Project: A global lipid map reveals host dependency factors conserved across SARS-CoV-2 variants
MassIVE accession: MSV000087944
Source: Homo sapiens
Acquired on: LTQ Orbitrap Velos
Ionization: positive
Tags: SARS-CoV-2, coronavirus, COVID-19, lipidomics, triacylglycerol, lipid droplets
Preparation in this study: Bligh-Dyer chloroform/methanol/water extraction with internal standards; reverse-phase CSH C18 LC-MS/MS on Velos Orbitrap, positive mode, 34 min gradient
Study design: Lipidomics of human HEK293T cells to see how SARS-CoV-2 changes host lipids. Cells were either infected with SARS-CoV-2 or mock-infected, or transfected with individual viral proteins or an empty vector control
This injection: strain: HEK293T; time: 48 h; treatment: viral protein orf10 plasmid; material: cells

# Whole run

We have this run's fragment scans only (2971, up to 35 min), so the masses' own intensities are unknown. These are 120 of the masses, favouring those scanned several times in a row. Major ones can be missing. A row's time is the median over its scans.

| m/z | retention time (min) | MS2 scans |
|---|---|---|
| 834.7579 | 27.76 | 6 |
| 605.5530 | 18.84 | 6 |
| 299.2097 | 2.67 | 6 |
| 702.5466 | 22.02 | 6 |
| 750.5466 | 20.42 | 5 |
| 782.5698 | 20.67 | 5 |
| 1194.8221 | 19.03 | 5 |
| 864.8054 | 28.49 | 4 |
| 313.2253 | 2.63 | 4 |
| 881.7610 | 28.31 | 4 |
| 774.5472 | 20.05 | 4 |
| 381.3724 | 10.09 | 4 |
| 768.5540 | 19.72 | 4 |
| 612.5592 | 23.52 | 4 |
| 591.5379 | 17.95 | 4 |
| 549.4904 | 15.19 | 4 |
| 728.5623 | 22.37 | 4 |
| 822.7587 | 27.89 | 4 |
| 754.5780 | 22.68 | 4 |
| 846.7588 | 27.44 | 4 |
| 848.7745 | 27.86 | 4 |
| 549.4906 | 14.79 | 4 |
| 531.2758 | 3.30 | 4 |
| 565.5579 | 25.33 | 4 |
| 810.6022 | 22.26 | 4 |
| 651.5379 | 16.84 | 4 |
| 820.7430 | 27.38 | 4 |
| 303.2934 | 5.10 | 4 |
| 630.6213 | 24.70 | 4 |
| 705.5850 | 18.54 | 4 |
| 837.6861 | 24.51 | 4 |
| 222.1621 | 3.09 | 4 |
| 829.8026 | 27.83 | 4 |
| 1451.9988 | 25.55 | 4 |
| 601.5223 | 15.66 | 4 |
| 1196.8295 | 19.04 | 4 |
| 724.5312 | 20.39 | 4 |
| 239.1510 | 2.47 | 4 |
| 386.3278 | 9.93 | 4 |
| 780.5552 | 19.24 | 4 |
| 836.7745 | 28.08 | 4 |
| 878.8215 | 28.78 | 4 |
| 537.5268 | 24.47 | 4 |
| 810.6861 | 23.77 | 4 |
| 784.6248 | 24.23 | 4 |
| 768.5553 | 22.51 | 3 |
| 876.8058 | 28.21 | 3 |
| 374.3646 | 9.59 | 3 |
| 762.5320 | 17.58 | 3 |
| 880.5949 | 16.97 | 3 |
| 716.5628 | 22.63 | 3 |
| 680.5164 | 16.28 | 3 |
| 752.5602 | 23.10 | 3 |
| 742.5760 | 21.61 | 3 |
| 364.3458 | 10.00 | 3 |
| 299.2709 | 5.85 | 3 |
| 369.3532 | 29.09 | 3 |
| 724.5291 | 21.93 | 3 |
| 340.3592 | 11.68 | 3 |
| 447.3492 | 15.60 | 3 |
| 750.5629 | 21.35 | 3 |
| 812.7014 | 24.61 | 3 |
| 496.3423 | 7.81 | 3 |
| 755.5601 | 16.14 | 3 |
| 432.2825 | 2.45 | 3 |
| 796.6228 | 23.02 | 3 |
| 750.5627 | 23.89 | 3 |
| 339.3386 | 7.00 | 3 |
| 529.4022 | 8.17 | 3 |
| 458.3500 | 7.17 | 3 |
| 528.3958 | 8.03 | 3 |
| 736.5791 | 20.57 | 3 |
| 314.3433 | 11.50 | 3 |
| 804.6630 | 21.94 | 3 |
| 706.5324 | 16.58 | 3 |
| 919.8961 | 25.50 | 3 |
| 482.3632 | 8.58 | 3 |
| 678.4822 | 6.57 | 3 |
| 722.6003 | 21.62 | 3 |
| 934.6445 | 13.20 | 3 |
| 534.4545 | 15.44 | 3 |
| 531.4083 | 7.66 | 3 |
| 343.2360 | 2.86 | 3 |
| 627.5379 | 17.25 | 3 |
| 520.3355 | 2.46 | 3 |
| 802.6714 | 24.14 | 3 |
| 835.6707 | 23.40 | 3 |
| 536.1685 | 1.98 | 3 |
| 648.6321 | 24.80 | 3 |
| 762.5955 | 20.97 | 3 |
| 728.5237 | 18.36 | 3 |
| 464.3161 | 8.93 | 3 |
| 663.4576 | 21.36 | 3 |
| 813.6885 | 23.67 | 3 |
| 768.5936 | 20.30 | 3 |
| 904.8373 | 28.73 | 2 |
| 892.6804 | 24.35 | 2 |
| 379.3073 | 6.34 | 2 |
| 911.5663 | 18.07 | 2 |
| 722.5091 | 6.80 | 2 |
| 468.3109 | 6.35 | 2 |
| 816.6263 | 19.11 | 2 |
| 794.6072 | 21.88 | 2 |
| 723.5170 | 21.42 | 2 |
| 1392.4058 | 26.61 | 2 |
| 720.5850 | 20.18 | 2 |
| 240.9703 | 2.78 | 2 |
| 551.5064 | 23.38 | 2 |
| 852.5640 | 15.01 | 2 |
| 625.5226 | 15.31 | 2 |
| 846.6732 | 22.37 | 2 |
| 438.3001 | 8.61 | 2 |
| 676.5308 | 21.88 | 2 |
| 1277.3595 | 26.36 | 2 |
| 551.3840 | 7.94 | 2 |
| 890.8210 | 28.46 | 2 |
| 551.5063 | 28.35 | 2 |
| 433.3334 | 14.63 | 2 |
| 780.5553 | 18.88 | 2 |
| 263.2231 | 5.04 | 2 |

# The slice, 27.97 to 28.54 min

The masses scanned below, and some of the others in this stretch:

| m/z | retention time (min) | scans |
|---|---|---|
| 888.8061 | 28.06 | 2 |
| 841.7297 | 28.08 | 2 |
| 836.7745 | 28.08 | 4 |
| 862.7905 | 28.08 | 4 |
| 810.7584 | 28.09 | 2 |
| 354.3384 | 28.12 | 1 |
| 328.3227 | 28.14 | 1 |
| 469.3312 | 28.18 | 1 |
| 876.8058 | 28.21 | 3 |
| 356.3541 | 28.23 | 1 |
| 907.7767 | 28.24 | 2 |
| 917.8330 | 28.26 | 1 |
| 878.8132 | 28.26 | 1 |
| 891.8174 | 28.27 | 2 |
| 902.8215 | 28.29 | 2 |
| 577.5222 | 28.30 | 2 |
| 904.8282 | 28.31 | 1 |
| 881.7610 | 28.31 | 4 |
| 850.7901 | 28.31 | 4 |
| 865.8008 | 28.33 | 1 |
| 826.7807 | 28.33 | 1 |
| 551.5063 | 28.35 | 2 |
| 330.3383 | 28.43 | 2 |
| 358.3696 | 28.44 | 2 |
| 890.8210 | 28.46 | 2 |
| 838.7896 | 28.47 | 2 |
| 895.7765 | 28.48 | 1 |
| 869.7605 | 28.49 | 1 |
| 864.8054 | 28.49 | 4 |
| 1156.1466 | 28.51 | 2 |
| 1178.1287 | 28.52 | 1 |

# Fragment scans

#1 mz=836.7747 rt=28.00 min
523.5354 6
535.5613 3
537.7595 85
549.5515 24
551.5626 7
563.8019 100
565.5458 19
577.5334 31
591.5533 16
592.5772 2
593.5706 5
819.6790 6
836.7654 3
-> Best ion formula, uncertain: C52H102NO6+. This scan alone may not settle the call. Some main peaks are unassigned, so the spectrum may be mixed.

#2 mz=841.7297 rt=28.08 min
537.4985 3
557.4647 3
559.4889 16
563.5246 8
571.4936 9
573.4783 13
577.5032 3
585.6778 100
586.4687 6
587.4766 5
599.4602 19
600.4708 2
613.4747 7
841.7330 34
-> The ion is C52H98NaO6+. This scan alone may not settle the call.

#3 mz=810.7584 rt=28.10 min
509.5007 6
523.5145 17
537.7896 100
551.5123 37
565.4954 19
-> Best ion formula, uncertain: C50H100NO6+. Some main peaks are unassigned, so the spectrum may be mixed.

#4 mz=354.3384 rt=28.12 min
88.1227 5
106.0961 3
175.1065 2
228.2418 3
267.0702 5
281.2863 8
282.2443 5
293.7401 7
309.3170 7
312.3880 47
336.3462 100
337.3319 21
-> Best ion formula, uncertain: C22H44NO2+. This scan alone may not settle the call. Some main peaks are unassigned, so the spectrum may be mixed.

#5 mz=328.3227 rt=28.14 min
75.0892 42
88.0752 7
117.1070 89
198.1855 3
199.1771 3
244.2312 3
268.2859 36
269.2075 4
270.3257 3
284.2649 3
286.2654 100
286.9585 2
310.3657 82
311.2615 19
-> Best ion formula, uncertain: C20H42NO2+. Some main peaks are unassigned, so the spectrum may be mixed.

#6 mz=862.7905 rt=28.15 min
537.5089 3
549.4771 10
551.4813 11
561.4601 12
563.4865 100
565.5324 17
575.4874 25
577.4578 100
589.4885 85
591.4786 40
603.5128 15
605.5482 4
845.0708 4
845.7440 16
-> The ion is C54H104NO6+. Some main peaks are unassigned, so the spectrum may be mixed.

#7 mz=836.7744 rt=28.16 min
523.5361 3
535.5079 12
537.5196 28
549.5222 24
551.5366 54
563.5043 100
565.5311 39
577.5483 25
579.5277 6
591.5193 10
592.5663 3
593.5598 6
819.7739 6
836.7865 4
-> The ion is C52H102NO6+.

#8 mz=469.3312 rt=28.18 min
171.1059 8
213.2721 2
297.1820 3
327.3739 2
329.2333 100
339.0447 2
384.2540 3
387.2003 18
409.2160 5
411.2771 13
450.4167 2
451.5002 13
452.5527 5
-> Best ion formula, uncertain: C28H46NaO4+. This scan alone may not settle the call. Some main peaks are unassigned, so the spectrum may be mixed.

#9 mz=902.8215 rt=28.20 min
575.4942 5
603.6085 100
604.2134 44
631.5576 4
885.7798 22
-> The ion is C57H108NO6+.

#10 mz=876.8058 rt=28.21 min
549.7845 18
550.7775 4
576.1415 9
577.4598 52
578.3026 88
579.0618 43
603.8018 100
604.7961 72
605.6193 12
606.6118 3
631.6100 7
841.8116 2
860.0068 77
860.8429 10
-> Best ion formula, uncertain: C55H106NO6+. Some main peaks are unassigned, so the spectrum may be mixed.

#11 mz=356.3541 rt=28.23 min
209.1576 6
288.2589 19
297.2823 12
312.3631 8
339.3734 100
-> The ion is C22H46NO2+. Some main peaks are unassigned, so the spectrum may be mixed.

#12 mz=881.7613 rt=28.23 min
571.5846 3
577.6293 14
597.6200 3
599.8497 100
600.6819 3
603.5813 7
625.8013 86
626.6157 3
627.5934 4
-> The ion is C55H102NaO6+. This scan alone may not settle the call. Some main peaks are unassigned, so the spectrum may be mixed.

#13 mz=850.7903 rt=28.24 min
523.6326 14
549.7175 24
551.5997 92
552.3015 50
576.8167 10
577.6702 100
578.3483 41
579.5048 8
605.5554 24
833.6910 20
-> Best ion formula, uncertain: C53H104NO6+.

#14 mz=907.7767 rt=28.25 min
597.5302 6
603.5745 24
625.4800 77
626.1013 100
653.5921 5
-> Best ion formula, uncertain: C57H104NaO6+.

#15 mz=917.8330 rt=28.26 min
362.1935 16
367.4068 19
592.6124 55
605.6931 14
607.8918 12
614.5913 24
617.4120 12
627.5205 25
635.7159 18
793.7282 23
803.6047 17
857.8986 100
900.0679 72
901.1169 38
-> The ion is C57H109N2O6+. This ion alone may not settle the call.

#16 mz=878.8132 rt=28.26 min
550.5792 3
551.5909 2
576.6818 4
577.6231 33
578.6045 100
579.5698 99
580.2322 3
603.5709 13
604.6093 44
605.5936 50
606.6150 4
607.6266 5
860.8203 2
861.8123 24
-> The ion is C55H106NO6+. What was isolated is the M+2 isotope of that ion.

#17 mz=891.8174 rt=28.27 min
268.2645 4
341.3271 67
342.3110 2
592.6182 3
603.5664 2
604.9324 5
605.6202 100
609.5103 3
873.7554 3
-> Best ion formula, uncertain: C55H107N2O6+. This ion alone may not settle the call.

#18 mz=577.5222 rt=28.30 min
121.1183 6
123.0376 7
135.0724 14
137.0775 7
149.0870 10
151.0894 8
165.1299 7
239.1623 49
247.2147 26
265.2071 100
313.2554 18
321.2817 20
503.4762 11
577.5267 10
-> Best ion formula, uncertain: C37H69O4+. This scan alone may not settle the call. Some main peaks are unassigned, so the spectrum may be mixed.

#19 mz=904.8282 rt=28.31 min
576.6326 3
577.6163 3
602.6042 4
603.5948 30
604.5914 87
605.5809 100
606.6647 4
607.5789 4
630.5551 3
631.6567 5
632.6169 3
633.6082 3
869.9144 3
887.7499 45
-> Best ion formula, uncertain: C57H108NO6+. What was isolated is the M+2 isotope of that ion.

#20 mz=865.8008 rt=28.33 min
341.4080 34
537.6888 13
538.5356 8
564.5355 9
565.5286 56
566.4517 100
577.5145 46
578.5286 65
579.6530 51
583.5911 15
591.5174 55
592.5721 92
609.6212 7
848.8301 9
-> Best ion formula, uncertain: C53H105N2O6+. This scan alone may not settle the call.

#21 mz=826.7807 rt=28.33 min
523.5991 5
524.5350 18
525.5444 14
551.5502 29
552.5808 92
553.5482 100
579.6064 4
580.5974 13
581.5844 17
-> Best ion formula, uncertain: C51H102NO6+. What was isolated is the M+2 isotope of that ion.

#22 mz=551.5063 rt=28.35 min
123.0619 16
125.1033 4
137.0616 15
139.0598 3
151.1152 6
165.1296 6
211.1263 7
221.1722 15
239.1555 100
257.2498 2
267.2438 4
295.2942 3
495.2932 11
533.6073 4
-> The ion is C35H67O4+. This scan alone may not settle the call.

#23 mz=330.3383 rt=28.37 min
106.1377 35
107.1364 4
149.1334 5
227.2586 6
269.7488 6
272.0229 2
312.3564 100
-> Ion C20H44NO2+, likely [M+NH4]+ of C20H40O2; structure open. Some main peaks are unassigned, so the spectrum may be mixed.

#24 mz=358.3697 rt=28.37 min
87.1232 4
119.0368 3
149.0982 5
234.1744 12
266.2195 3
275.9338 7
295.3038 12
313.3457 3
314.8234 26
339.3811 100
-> Best ion formula, uncertain: C22H48NO2+.

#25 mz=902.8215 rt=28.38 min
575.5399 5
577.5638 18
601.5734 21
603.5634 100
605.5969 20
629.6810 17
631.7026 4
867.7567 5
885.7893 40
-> The ion is C57H108NO6+. This scan alone may not settle the call.

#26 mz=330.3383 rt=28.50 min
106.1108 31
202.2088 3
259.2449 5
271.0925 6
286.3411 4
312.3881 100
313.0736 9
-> The ion is C20H44NO2+. Some main peaks are unassigned, so the spectrum may be mixed.

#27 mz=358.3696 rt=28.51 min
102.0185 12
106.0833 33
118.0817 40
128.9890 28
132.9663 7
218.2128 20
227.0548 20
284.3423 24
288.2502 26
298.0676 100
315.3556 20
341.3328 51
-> The ion is C22H48NO2+. Some main peaks are unassigned, so the spectrum may be mixed.

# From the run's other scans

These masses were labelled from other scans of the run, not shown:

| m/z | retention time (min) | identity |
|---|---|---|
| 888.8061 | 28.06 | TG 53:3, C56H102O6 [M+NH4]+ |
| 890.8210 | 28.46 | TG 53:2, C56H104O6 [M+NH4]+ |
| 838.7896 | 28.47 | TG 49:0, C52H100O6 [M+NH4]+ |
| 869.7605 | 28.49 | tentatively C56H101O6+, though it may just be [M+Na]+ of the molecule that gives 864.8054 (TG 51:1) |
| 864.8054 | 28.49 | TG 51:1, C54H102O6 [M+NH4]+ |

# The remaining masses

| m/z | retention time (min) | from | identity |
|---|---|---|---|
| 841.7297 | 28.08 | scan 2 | probably C52H98NaO6+ |
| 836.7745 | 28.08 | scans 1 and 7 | tentatively C52H102NO6+ (the spectrum may be mixed) |
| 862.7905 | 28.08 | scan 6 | probably C54H104NO6+ (the spectrum may be mixed) |
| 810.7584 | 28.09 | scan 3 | tentatively C50H100NO6+ (the spectrum may be mixed) |
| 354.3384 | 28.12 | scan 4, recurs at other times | tentatively C22H44NO2+ (the spectrum may be mixed) (perhaps background, or a peak's tail) |
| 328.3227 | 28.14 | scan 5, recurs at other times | tentatively C20H42NO2+ (the spectrum may be mixed) (perhaps background, or a peak's tail) |
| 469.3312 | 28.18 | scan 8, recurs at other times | tentatively C28H46NaO4+ (the spectrum may be mixed) (perhaps background, or a peak's tail) |
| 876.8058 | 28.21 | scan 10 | tentatively C55H106NO6+ (the spectrum may be mixed) |
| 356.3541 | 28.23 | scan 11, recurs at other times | probably C22H46NO2+ (the spectrum may be mixed) (perhaps background, or a peak's tail) |
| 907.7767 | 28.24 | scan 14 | tentatively C57H104NaO6+ |
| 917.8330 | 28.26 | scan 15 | probably C57H109N2O6+ |
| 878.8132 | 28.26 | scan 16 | perhaps an isotope peak of C55H106NO6+ |
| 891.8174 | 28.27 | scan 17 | tentatively C55H107N2O6+ |
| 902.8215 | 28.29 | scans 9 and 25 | probably C57H108NO6+ |
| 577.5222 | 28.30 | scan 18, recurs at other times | tentatively C37H69O4+ (the spectrum may be mixed) (perhaps background, or a peak's tail) |
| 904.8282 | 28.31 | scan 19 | perhaps an isotope peak of C57H108NO6+ |
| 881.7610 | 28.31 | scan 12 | probably C55H102NaO6+ (the spectrum may be mixed) |
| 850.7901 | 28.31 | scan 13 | tentatively C53H104NO6+ |
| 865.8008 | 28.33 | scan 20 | tentatively C53H105N2O6+ |
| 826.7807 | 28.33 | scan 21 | perhaps an isotope peak of C51H102NO6+ |
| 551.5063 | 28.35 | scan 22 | probably C35H67O4+ |
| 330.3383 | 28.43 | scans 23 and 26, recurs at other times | probably C20H40O2 [M+NH4]+ (the spectrum may be mixed) (perhaps background, or a peak's tail) |
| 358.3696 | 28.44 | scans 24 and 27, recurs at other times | tentatively C22H48NO2+ (perhaps background, or a peak's tail) |
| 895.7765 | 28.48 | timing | probably [M+Na]+ of the molecule that gives 890.8210 (TG 53:2) |
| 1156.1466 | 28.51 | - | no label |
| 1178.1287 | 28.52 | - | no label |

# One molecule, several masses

- At 28.46 min, 2 masses probably come from one molecule, TG 53:2 (C56H104O6): 890.8210 [M+NH4]+ and 895.7765 [M+Na]+.